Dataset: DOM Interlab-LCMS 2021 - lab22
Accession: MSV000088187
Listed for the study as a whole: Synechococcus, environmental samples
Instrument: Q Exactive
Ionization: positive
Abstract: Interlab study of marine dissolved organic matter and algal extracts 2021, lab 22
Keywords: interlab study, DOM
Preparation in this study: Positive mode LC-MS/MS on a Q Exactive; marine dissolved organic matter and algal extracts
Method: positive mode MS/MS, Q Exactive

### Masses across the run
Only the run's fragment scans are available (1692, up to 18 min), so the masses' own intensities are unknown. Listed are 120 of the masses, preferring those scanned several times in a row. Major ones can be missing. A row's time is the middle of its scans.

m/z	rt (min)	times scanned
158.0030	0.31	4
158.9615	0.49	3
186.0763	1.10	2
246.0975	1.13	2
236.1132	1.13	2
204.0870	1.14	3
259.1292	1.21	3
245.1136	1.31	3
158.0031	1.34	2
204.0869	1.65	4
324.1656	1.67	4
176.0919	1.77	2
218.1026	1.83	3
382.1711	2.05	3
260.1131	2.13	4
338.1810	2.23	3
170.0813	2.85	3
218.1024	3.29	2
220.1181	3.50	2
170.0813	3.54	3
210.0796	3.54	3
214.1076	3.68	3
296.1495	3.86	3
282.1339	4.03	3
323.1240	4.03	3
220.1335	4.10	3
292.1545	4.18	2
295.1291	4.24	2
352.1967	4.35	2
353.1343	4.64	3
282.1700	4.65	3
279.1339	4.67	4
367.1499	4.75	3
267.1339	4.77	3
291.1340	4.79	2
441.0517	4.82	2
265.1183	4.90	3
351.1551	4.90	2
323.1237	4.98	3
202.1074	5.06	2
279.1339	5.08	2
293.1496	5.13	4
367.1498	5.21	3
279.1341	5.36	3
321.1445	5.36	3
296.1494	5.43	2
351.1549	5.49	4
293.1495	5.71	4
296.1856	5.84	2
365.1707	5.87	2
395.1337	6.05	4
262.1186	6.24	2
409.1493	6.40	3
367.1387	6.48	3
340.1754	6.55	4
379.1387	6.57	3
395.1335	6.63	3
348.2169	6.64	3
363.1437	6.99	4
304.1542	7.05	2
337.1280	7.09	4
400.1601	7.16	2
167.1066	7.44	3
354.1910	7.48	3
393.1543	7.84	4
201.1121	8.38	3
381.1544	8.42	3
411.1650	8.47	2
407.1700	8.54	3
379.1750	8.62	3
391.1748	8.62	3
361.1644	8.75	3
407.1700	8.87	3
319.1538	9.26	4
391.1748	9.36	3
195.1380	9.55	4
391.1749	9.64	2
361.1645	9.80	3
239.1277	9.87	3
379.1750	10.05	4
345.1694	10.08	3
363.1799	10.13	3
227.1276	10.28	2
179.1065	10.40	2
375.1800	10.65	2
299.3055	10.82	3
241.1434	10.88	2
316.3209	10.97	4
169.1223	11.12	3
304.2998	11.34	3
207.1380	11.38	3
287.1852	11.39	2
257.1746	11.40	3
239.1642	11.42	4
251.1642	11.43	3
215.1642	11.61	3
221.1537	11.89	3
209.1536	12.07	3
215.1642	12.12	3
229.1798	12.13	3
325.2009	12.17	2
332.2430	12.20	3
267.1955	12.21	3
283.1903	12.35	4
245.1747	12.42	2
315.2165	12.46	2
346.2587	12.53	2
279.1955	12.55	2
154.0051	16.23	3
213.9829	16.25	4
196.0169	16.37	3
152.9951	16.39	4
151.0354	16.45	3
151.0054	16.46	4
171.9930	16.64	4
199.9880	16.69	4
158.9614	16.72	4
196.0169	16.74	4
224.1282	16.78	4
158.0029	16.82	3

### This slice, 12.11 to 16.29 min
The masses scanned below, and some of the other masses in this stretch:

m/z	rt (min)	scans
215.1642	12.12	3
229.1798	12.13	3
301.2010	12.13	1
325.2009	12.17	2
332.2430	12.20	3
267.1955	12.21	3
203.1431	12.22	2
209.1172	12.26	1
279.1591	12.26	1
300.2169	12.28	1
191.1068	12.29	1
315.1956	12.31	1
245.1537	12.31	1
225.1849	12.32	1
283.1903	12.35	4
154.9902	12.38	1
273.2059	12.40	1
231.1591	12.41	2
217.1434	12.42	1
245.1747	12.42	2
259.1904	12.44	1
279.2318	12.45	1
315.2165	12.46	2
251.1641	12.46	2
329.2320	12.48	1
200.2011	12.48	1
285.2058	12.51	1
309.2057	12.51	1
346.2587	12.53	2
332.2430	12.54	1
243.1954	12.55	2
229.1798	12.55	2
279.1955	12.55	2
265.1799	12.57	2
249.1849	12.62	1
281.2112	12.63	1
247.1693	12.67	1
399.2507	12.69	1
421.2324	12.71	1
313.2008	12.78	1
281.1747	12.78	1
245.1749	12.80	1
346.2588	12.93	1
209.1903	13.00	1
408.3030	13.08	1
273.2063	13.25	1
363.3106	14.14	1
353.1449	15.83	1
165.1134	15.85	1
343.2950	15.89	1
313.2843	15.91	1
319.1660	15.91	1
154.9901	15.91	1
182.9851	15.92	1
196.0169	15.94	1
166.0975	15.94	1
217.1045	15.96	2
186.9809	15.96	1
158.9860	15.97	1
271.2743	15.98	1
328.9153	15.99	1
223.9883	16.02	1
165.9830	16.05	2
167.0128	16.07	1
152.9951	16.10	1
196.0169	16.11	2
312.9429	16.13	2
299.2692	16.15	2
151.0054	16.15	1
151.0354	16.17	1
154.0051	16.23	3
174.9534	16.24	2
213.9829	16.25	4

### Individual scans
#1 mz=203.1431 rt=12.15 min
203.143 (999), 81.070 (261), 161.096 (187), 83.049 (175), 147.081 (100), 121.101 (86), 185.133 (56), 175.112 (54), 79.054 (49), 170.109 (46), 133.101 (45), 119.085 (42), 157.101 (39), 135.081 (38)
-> The ion is C14H19O+.
Peaks: 79.054: C6H7+; 81.070: C6H9+; 83.049: C5H7O+; 119.085: C9H11+ loss of C5H8O; 121.101: C9H13+ loss of C5H6O; 133.101: C10H13+ loss of C4H6O; 135.081: C9H11O+ loss of C5H8; 147.081: C10H11O+ loss of C4H8; 157.101: C12H13+ loss of C2H6O; 161.096: C11H13O+ loss of C3H6; 170.109: C13H14+•; 175.112: C12H15O+ loss of C2H4; 185.133: C14H17+ loss of H2O; 203.143: C14H19O+ (precursor)

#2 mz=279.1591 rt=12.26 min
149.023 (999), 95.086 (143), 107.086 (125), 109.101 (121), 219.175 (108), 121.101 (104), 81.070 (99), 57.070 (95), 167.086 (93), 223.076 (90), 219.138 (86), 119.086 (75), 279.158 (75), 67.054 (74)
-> C16H23O4+; most likely C16H22O4 as [M+H]+. No structure assigned.
Chance of each structure for C16H22O4 [M+H]+: 0.29 Dibutyl phthalate, CCCCOC(=O)c1ccccc1C(=O)OCCCC; 0.12 MEHP, CCCCC(CC)COC(=O)c1ccccc1C(=O)O; 0.06 Diisobutyl phthalate, CC(C)COC(=O)c1ccccc1C(=O)OCC(C)C; 0.06 Di-tert-butyl phthalate, CC(C)(C)OC(=O)c1ccccc1C(=O)OC(C)(C)C; 0.05 Octyl hydrogen phthalate, CCCCCCCCOC(=O)c1ccccc1C(=O)O; 0.42 other
Peaks: 57.070: C4H9+; 67.054: C5H7+; 81.070: C6H9+; 95.086: C7H11+; 107.086: C8H11+; 109.101: C8H13+; 119.086: C9H11+; 121.101: C9H13+; 149.023: C8H5O3+; 167.086: C13H11+; 219.138: C14H19O2+ loss of C2H4O2; 279.158: C16H23O4+ (precursor)

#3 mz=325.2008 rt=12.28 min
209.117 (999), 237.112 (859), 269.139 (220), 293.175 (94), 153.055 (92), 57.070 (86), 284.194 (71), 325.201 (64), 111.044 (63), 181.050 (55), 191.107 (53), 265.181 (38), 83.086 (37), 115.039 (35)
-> C18H29O5+; most likely C18H28O5 as [M+H]+. No structure assigned.
Peaks: 57.070: C4H9+; 111.044: C6H7O2+; 153.055: C8H9O3+; 181.050: C9H9O4+; 191.107: C12H15O2+; 209.117: C12H17O3+; 237.112: C13H17O4+ loss of C5H12O; 269.139: C14H21O5+ loss of C4H8; 293.175: C17H25O4+ loss of CH4O; 325.201: C18H29O5+ (precursor)

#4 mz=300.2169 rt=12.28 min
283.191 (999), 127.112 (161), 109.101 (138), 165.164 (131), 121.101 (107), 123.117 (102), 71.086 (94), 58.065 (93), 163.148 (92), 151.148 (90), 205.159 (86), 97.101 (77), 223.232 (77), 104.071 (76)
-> The ion is C16H30NO4+.
Peaks: 71.086: C5H11+; 97.101: C7H13+; 109.101: C8H13+; 121.101: C9H13+; 123.117: C9H15+; 127.112: C8H15O+; 151.148: C11H19+; 163.148: C12H19+; 165.164: C12H21+; 205.159: C14H21O+; 283.191: C16H27O4+ loss of NH3

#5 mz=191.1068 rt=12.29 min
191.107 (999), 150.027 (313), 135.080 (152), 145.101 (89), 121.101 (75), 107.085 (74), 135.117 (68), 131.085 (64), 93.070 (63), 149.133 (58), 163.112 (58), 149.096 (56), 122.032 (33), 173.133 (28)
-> The ion is C12H15O2+.
Peaks: 93.070: C7H9+ loss of C5H6O2; 107.085: C8H11+ loss of C4H4O2; 121.101: C9H13+ loss of C3H2O2; 131.085: C10H11+ loss of C2H4O2; 135.080: C9H11O+ loss of C3H4O; 135.117: C10H15+ loss of C2O2; 145.101: C11H13+ loss of CH2O2; 149.096: C10H13O+ loss of C2H2O; 163.112: C11H15O+ loss of CO; 191.107: C12H15O2+ (precursor)

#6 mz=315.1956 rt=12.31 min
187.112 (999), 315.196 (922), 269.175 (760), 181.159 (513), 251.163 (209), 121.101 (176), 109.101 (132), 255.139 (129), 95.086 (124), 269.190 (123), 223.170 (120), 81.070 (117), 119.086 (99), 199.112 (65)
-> The ion is C20H27O3+.
Peaks: 81.070: C6H9+; 95.086: C7H11+; 109.101: C8H13+; 119.086: C9H11+; 121.101: C9H13+; 181.159: C12H21O+; 187.112: C13H15O+; 199.112: C14H15O+; 223.170: C14H23O2+ loss of C6H4O; 251.163: C15H23O3+ loss of C5H4; 269.190: C19H25O+ loss of CH2O2; 315.196: C20H27O3+ (precursor)

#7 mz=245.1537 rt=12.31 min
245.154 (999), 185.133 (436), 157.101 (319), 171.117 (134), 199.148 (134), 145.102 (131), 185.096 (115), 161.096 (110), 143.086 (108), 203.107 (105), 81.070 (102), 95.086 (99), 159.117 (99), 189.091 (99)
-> The ion is C16H21O2+.
Peaks: 81.070: C6H9+; 95.086: C7H11+; 143.086: C11H11+; 145.102: C11H13+; 157.101: C12H13+ loss of C4H8O2; 159.117: C12H15+ loss of C4H6O2; 161.096: C11H13O+ loss of C5H8O; 171.117: C13H15+ loss of C3H6O2; 185.096: C13H13O+ loss of C3H8O; 185.133: C14H17+ loss of C2H4O2; 189.091: C12H13O2+ loss of C4H8; 199.148: C15H19+ loss of CH2O2; 203.107: C13H15O2+ loss of C3H6; 245.154: C16H21O2+ (precursor)

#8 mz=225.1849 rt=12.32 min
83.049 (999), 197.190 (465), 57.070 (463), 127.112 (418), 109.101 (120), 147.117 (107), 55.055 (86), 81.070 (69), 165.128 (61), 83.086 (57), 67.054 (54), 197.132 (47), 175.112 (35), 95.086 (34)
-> The ion is C14H25O2+.
Peaks: 55.055: C4H7+; 57.070: C4H9+; 67.054: C5H7+; 81.070: C6H9+; 83.049: C5H7O+; 83.086: C6H11+; 109.101: C8H13+; 127.112: C8H15O+ loss of C6H10O; 147.117: C11H15+; 165.128: C11H17O+ loss of C3H8O; 197.190: C13H25O+ loss of CO

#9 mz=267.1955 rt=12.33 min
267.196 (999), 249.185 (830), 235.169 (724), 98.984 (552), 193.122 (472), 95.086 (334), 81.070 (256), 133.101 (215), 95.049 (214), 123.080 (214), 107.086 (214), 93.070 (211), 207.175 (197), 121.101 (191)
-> The ion is C16H27O3+.
Peaks: 81.070: C6H9+; 93.070: C7H9+; 95.049: C6H7O+; 95.086: C7H11+; 107.086: C8H11+; 121.101: C9H13+; 123.080: C8H11O+; 133.101: C10H13+; 193.122: C12H17O2+ loss of C4H10O; 207.175: C14H23O+ loss of C2H4O2; 235.169: C15H23O2+ loss of CH4O; 249.185: C16H25O2+ loss of H2O; 267.196: C16H27O3+ (precursor)

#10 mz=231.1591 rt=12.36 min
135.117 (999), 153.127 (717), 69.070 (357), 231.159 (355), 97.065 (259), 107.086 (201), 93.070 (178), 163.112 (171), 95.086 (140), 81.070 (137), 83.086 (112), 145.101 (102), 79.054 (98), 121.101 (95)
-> The ion is C12H23O4+.
Peaks: 69.070: C5H9+; 79.054: C6H7+; 81.070: C6H9+; 83.086: C6H11+; 93.070: C7H9+; 95.086: C7H11+; 97.065: C6H9O+; 107.086: C8H11+; 121.101: C9H13+; 135.117: C10H15+; 145.101: C11H13+; 153.127: C10H17O+ loss of C2H6O3; 163.112: C11H15O+; 231.159: C12H23O4+ (precursor)

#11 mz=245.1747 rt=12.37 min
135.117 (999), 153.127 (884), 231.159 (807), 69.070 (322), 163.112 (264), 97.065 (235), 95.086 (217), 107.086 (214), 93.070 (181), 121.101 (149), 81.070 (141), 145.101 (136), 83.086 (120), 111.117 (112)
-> C13H25O4+; most likely C13H24O4 as [M+H]+. No structure assigned. Likely class: Fatty Acyls.
Chance of each structure for C13H24O4 [M+H]+: 0.14 Dimethyl undecanedioate, COC(=O)CCCCCCCCCC(=O)OC; 0.04 12-methoxy-12-oxododecanoic acid, COC(=O)CCCCCCCCCCC(=O)O; 0.82 other
Peaks: 69.070: C5H9+; 81.070: C6H9+; 83.086: C6H11+; 93.070: C7H9+; 95.086: C7H11+; 97.065: C6H9O+; 107.086: C8H11+; 111.117: C8H15+; 121.101: C9H13+; 135.117: C10H15+; 145.101: C11H13+; 153.127: C10H17O+ loss of C3H8O3; 163.112: C11H15O+; 231.159: C12H23O4+ loss of CH2

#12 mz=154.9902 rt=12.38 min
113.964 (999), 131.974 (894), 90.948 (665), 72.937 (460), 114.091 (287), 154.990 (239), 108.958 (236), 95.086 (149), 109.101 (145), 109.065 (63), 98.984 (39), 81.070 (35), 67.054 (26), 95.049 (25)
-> Reads as inorganic or metal-containing ion.

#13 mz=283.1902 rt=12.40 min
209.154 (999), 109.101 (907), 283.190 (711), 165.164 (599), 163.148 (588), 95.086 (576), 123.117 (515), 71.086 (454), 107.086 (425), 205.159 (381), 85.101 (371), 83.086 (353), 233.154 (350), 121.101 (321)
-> C16H27O4+; most likely C16H26O4 as [M+H]+. No structure assigned.
Peaks: 71.086: C5H11+; 83.086: C6H11+; 85.101: C6H13+; 95.086: C7H11+; 107.086: C8H11+; 109.101: C8H13+; 121.101: C9H13+; 123.117: C9H15+; 163.148: C12H19+; 165.164: C12H21+; 205.159: C14H21O+ loss of C2H6O3; 209.154: C13H21O2+ loss of C3H6O2; 233.154: C15H21O2+; 283.190: C16H27O4+ (precursor)

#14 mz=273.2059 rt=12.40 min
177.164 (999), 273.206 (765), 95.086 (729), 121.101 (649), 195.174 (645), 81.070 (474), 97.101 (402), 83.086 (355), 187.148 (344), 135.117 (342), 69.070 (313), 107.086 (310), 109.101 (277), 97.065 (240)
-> Level 3: related to the [M+H]+ ion of 10-Methoxy-10-oxodecanoic acid, COC(=O)CCCCCCCCC(=O)O, with +C4H8 (+56.0626 Da). That gives C15H28O4 ([M+H]+). Treat the relationship as a lead only.
Peaks: 69.070: C5H9+; 81.070: C6H9+; 83.086: C6H11+; 95.086: C7H11+; 97.065: C6H9O+; 97.101: C7H13+; 107.086: C8H11+; 121.101: C9H13+; 135.117: C10H15+; 177.164: C13H21+; 187.148: C14H19+; 195.174: C13H23O+ loss of C2H6O3; 273.206: C15H29O4+ (precursor)

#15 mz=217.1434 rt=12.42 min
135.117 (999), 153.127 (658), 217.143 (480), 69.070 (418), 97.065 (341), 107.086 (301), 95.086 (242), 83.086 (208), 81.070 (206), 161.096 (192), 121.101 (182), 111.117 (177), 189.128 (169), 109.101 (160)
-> [M+H]+ of C11H20O4, probably Undecanedioic acid, O=C(O)CCCCCCCCCC(=O)O.
Chance of each structure for C11H20O4 [M+H]+: 0.84 Undecanedioic acid, O=C(O)CCCCCCCCCC(=O)O; 0.16 other
Peaks: 69.070: C5H9+; 81.070: C6H9+; 83.086: C6H11+; 95.086: C7H11+; 97.065: C6H9O+; 107.086: C8H11+; 109.101: C8H13+; 111.117: C8H15+; 121.101: C9H13+; 135.117: C10H15+; 153.127: C10H17O+ loss of CH2O2 + H2O; 217.143: C11H21O4+ (precursor)

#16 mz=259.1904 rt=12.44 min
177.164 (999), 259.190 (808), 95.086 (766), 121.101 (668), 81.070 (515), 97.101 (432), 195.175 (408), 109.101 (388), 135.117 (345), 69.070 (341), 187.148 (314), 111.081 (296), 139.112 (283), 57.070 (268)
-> [M+H]+ of C14H26O4; a weak lead is Tetradecanedioic acid, O=C(O)CCCCCCCCCCCCC(=O)O or something close to it.
Peaks: 57.070: C4H9+; 69.070: C5H9+; 81.070: C6H9+; 95.086: C7H11+; 97.101: C7H13+; 109.101: C8H13+; 111.081: C7H11O+; 121.101: C9H13+; 135.117: C10H15+; 139.112: C9H15O+; 177.164: C13H21+; 187.148: C14H19+; 195.175: C13H23O+ loss of CH2O2 + H2O; 259.190: C14H27O4+ (precursor)

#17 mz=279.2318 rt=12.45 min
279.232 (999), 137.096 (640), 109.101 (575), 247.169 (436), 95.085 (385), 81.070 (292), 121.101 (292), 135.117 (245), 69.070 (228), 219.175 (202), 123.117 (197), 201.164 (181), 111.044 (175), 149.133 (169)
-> The ion is C18H31O2+.
Peaks: 69.070: C5H9+; 81.070: C6H9+; 95.085: C7H11+; 109.101: C8H13+; 111.044: C6H7O2+; 121.101: C9H13+; 123.117: C9H15+; 135.117: C10H15+; 137.096: C9H13O+; 149.133: C11H17+; 201.164: C15H21+; 219.175: C15H23O+ loss of C3H8O; 279.232: C18H31O2+ (precursor)

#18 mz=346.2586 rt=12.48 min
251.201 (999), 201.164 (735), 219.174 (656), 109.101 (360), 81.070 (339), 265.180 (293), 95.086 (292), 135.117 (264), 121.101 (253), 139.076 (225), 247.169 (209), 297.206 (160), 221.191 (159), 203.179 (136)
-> The ion is C18H36NO5+.
Peaks: 81.070: C6H9+; 95.086: C7H11+; 109.101: C8H13+; 121.101: C9H13+; 135.117: C10H15+; 139.076: C8H11O2+; 201.164: C15H21+; 203.179: C15H23+; 219.174: C15H23O+; 221.191: C15H25O+; 247.169: C16H23O2+; 251.201: C16H27O2+; 265.180: C16H25O3+; 297.206: C17H29O4+

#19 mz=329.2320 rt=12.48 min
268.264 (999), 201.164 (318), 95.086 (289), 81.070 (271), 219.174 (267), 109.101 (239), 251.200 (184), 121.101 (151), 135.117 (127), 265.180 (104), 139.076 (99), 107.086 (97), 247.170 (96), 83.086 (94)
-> The ion is C18H33O5+. Another ion of the same compound would help confirm this.
Peaks: 81.070: C6H9+; 83.086: C6H11+; 95.086: C7H11+; 107.086: C8H11+; 109.101: C8H13+; 121.101: C9H13+; 135.117: C10H15+; 139.076: C8H11O2+; 201.164: C15H21+; 219.174: C15H23O+; 247.170: C16H23O2+; 251.200: C16H27O2+ loss of C2H6O3; 265.180: C16H25O3+

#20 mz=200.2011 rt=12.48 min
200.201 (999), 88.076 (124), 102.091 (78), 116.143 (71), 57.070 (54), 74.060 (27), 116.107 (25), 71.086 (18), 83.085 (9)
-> C12H26NO+; most likely C12H25NO as [M+H]+. No structure assigned. Likely class: Fatty Acyls.
Chance of each structure for C12H25NO [M+H]+: 0.38 Dodecanamide, CCCCCCCCCCCC(N)=O; 0.06 N,N-Dimethyldecanamide, CCCCCCCCCC(=O)N(C)C; 0.56 other
Peaks: 57.070: C4H9+; 71.086: C5H11+; 74.060: C3H8NO+; 83.085: C6H11+; 88.076: C4H10NO+; 102.091: C5H12NO+ loss of C7H14; 116.107: C6H14NO+ loss of C6H12; 116.143: C7H18N+ loss of C5H8O; 200.201: C12H26NO+ (precursor)

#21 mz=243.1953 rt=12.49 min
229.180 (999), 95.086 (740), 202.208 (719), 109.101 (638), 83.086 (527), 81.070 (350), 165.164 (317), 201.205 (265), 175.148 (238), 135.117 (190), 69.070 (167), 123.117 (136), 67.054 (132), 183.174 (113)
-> C14H27O3+; most likely C14H26O3 as [M+H]+. No structure assigned.
Chance of each structure for C14H26O3 [M+H]+: 0.13 methyl 11-oxotridecanoate, CCC(=O)CCCCCCCCCC(=O)OC; 0.87 other
Peaks: 67.054: C5H7+; 69.070: C5H9+; 81.070: C6H9+; 83.086: C6H11+; 95.086: C7H11+; 109.101: C8H13+; 123.117: C9H15+; 165.164: C12H21+ loss of C2H6O3; 175.148: C13H19+; 183.174: C12H23O+ loss of C2H4O2; 229.180: C13H25O3+ loss of CH2

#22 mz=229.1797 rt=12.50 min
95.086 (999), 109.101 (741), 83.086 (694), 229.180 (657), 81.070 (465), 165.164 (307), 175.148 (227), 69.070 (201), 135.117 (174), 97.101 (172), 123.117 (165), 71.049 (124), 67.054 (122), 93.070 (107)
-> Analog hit: Dodecanedioic acid | O=C(O)CCCCCCCCCCC(=O)O | [M+H-H2O]+ | delta +16.0313 | +CH4. That gives C13H25O3+. The formula is firmer than the structure.
Peaks: 67.054: C5H7+; 69.070: C5H9+; 71.049: C4H7O+; 81.070: C6H9+; 83.086: C6H11+; 93.070: C7H9+; 95.086: C7H11+; 97.101: C7H13+; 109.101: C8H13+; 123.117: C9H15+; 135.117: C10H15+; 165.164: C12H21+ loss of CH2O2 + H2O; 175.148: C13H19+ loss of 3 H2O; 229.180: C13H25O3+ (precursor)

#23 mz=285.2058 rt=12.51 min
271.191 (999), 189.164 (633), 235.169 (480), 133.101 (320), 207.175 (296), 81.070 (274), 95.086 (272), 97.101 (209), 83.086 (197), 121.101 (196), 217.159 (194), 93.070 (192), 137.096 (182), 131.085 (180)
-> C16H29O4+; most likely C16H28O4 as [M+H]+. No structure assigned.
Peaks: 81.070: C6H9+; 83.086: C6H11+; 93.070: C7H9+; 95.086: C7H11+; 97.101: C7H13+; 121.101: C9H13+; 131.085: C10H11+; 133.101: C10H13+; 137.096: C9H13O+; 189.164: C14H21+; 207.175: C14H23O+ loss of C2H6O3; 217.159: C15H21O+; 235.169: C15H23O2+; 271.191: C15H27O4+ loss of CH2

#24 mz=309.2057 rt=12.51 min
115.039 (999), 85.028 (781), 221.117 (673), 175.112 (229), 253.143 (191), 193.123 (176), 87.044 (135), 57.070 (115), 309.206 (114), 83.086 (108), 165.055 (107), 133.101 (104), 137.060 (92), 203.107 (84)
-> C18H29O4+; most likely C18H28O4 as [M+H]+. No structure assigned.
Peaks: 57.070: C4H9+; 83.086: C6H11+; 85.028: C4H5O2+; 87.044: C4H7O2+; 115.039: C5H7O3+; 133.101: C10H13+; 137.060: C8H9O2+; 165.055: C9H9O3+; 175.112: C12H15O+; 193.123: C12H17O2+; 221.117: C13H17O3+ loss of C5H12O; 253.143: C14H21O4+ loss of C4H8; 309.206: C18H29O4+ (precursor)

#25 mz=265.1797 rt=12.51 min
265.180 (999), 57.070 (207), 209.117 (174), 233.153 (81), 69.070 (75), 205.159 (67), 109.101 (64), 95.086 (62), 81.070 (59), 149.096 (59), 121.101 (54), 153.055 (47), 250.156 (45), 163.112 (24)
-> The ion is C16H25O3+.
Peaks: 57.070: C4H9+; 69.070: C5H9+; 81.070: C6H9+; 95.086: C7H11+; 109.101: C8H13+; 121.101: C9H13+; 149.096: C10H13O+; 153.055: C8H9O3+; 163.112: C11H15O+; 205.159: C14H21O+ loss of C2H4O2; 209.117: C12H17O3+ loss of C4H8; 233.153: C15H21O2+ loss of CH4O; 250.156: C15H22O3+•; 265.180: C16H25O3+ (precursor)

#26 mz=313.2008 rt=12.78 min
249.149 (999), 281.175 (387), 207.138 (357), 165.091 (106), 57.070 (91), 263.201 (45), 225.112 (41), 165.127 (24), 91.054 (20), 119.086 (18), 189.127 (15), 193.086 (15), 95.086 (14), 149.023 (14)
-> C17H29O5+; most likely C17H28O5 as [M+H]+. No structure assigned.
Peaks: 57.070: C4H9+; 165.091: C10H13O2+; 207.138: C13H19O2+; 225.112: C12H17O4+ loss of C5H12O; 249.149: C15H21O3+; 281.175: C16H25O4+ loss of CH4O

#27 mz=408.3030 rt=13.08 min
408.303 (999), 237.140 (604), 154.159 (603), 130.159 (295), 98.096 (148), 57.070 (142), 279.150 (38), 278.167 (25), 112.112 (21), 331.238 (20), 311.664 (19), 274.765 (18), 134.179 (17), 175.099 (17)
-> Ranked ion formulas (unconfirmed): C24H43NO2P+, score 0.16. Fragments with one fitting formula: 154.159 C10H20N+, 130.159 C8H20N+, 98.096 C6H12N+, 57.070 C4H9+.

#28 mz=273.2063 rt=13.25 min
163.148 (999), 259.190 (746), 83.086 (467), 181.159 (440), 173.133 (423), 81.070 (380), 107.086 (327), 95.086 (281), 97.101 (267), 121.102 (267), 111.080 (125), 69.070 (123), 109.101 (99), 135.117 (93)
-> C15H29O4+; most likely C15H28O4 as [M+H]+. No structure assigned.
Chance of each structure for C15H28O4 [M+H]+: 0.15 Dimethyl brassylate, COC(=O)CCCCCCCCCCCC(=O)OC; 0.85 other
Peaks: 69.070: C5H9+; 81.070: C6H9+; 83.086: C6H11+; 95.086: C7H11+; 97.101: C7H13+; 107.086: C8H11+; 109.101: C8H13+; 111.080: C7H11O+; 121.102: C9H13+; 135.117: C10H15+; 163.148: C12H19+; 173.133: C13H17+; 181.159: C12H21O+ loss of C3H8O3; 259.190: C14H27O4+ loss of CH2

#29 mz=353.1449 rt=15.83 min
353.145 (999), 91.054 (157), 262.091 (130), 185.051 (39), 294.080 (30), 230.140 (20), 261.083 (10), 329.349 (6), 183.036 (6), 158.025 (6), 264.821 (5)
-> Tentatively Benzyltriphenylphosphonium, c1ccc(C[P+](c2ccccc2)(c2ccccc2)c2ccccc2)cc1 (C25H22P, [M]+).

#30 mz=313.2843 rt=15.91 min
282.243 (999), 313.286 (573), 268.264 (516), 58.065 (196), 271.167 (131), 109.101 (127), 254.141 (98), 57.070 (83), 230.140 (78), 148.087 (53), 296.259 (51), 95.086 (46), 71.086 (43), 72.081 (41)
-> Tentative composition C18H37N2O2+.
Peaks: 57.070: C4H9+; 58.065: C3H8N+; 71.086: C5H11+; 72.081: C4H10N+; 95.086: C7H11+; 109.101: C8H13+; 268.264: C17H34NO+ loss of CH3NO; 282.243: C17H32NO2+ loss of CH5N; 296.259: C18H34NO2+ loss of NH3; 313.286: C18H37N2O2+ (precursor)

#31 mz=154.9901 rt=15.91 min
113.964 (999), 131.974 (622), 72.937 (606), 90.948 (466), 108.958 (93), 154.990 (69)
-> Reads as inorganic or metal-containing ion.

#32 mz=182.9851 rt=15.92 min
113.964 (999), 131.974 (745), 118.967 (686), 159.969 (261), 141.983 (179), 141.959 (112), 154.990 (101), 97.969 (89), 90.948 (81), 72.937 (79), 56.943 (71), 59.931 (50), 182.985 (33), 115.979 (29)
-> Reads as inorganic or metal-containing ion.

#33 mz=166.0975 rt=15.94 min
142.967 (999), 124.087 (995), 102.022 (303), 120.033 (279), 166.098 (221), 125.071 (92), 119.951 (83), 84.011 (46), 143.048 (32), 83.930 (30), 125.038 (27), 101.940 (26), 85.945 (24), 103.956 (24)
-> Tentative composition C8H12N3O+. The call may need more than this one scan.
Peaks: 120.033: C6H4N2O+•; 124.087: C6H10N3+ loss of C2H2O; 125.071: C6H9N2O+ loss of C2H3N; 166.098: C8H12N3O+ (precursor)

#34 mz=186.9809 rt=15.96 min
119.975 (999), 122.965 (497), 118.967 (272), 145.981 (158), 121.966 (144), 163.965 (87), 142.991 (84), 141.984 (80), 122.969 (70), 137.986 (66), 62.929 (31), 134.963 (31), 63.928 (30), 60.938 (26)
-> Reads as inorganic or metal-containing ion.

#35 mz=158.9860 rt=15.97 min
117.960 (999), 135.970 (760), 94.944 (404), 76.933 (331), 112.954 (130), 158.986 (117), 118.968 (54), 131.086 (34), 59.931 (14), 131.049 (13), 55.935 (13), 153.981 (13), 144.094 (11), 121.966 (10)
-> Reads as inorganic or metal-containing ion.

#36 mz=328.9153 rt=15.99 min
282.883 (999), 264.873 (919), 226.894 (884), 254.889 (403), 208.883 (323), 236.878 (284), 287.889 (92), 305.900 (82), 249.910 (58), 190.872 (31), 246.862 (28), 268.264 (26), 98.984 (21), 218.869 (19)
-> Reads as inorganic or metal-containing ion.

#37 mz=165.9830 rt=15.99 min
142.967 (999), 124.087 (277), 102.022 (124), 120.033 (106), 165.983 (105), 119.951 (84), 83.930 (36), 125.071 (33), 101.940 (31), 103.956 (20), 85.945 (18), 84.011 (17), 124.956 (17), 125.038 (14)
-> Reads as inorganic or metal-containing ion. A better scan would help confirm this.

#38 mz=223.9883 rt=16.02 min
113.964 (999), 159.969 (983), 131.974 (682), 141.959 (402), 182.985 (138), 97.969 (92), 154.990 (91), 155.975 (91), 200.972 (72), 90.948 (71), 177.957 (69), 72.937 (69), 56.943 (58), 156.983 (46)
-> Reads as inorganic or metal-containing ion.

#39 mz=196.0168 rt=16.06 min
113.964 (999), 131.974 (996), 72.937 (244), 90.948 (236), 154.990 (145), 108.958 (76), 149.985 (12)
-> Reads as inorganic or metal-containing ion.

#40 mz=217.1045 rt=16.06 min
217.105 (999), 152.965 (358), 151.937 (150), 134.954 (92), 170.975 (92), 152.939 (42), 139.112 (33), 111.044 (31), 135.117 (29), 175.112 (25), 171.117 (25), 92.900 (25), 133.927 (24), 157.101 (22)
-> Fragments with one fitting formula: 171.117 C13H15+, 157.101 C12H13+.

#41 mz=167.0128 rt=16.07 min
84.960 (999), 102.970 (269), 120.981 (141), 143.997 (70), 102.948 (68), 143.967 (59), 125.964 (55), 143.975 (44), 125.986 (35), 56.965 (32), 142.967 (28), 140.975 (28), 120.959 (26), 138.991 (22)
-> Reads as inorganic or metal-containing ion.

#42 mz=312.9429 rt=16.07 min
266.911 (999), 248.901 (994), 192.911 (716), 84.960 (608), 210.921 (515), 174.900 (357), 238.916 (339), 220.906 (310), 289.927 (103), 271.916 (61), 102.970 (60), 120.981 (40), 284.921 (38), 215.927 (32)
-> Reads as inorganic or metal-containing ion.

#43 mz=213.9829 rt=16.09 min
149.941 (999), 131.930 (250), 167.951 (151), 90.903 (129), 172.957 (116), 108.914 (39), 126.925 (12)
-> Reads as inorganic or metal-containing ion.

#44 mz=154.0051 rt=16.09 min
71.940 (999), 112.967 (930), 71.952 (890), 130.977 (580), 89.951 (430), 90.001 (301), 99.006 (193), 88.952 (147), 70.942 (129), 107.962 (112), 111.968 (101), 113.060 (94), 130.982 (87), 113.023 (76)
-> Reads as inorganic or metal-containing ion.

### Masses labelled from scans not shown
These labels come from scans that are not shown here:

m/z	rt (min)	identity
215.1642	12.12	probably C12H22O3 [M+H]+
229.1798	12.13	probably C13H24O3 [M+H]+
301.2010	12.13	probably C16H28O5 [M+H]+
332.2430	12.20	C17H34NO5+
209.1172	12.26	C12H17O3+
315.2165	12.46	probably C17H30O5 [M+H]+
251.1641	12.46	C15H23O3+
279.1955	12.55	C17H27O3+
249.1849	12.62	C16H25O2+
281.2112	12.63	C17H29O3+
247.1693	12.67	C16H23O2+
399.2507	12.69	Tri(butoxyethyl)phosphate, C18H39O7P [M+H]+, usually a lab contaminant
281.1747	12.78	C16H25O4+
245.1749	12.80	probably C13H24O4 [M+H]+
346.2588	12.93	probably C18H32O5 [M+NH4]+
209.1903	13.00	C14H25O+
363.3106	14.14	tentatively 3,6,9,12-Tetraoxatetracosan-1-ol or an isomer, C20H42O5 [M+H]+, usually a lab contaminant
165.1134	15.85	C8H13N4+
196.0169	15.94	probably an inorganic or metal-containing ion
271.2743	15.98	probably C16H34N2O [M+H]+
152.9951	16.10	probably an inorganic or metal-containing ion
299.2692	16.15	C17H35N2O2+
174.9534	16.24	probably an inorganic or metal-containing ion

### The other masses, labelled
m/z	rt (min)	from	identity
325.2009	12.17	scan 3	probably C18H28O5 [M+H]+
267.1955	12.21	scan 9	C16H27O3+
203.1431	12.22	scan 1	C14H19O+
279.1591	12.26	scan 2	probably C16H22O4 [M+H]+
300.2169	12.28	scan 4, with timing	probably [M+NH4]+ of the molecule that gives 283.1903 (C16H26O4)
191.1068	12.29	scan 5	C12H15O2+
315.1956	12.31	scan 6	C20H27O3+
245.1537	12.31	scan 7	C16H21O2+
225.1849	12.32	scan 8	C14H25O2+
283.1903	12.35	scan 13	probably C16H26O4 [M+H]+
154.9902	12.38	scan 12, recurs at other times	probably an inorganic or metal-containing ion (perhaps background, or a peak's tail)
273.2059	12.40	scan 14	probably C15H28O4 [M+H]+
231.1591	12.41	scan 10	C12H23O4+
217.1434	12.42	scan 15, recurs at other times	likely Undecanedioic acid, C11H20O4 [M+H]+ (perhaps background, or a peak's tail)
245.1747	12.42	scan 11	probably C13H24O4 [M+H]+
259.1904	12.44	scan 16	tentatively Tetradecanedioic acid or an isomer, C14H26O4 [M+H]+
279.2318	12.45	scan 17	C18H31O2+
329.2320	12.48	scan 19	probably C18H33O5+
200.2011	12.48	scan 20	probably C12H25NO [M+H]+
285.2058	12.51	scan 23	probably C16H28O4 [M+H]+
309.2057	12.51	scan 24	probably C18H28O4 [M+H]+
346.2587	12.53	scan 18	C18H36NO5+
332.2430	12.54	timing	probably [M+NH4]+ of the molecule that gives 315.2165 (C17H30O5)
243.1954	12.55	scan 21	probably C14H26O3 [M+H]+
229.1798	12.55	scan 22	C13H25O3+
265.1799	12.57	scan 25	C16H25O3+
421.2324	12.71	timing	probably [M+Na]+ of the molecule that gives 399.2507 (Tri(butoxyethyl)phosphate), usually a lab contaminant
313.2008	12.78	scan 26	probably C17H28O5 [M+H]+
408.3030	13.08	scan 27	unassigned
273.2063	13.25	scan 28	probably C15H28O4 [M+H]+
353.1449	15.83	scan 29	tentatively Benzyltriphenylphosphonium, C25H22P [M]+, usually a lab contaminant
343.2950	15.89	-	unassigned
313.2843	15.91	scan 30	tentatively C18H37N2O2+
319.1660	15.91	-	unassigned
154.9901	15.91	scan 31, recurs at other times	probably an inorganic or metal-containing ion (perhaps background, or a peak's tail)
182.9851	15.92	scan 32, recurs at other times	probably an inorganic or metal-containing ion (perhaps background, or a peak's tail)
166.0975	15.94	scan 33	tentatively C8H12N3O+
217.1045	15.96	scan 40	unassigned
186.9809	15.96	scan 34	probably an inorganic or metal-containing ion
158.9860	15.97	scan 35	probably an inorganic or metal-containing ion
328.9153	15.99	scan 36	probably an inorganic or metal-containing ion
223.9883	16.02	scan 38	probably an inorganic or metal-containing ion
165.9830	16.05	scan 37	probably an inorganic or metal-containing ion
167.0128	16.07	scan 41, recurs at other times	probably an inorganic or metal-containing ion (perhaps background, or a peak's tail)
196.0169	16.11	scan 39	probably an inorganic or metal-containing ion
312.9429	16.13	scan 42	probably an inorganic or metal-containing ion
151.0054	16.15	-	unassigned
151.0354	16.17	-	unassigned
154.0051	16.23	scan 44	probably an inorganic or metal-containing ion
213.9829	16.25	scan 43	probably an inorganic or metal-containing ion

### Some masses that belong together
- At 12.35 min, 2 masses probably come from one molecule, C16H26O4: 283.1903 [M+H]+ and 300.2169 [M+NH4]+.
- At 12.46 min, 2 masses probably come from one molecule, C17H30O5: 315.2165 [M+H]+ and 332.2430 [M+NH4]+.
- At 12.69 min, 2 masses probably come from one molecule, Tri(butoxyethyl)phosphate (C18H39O7P), usually a lab contaminant: 399.2507 [M+H]+ and 421.2324 [M+Na]+.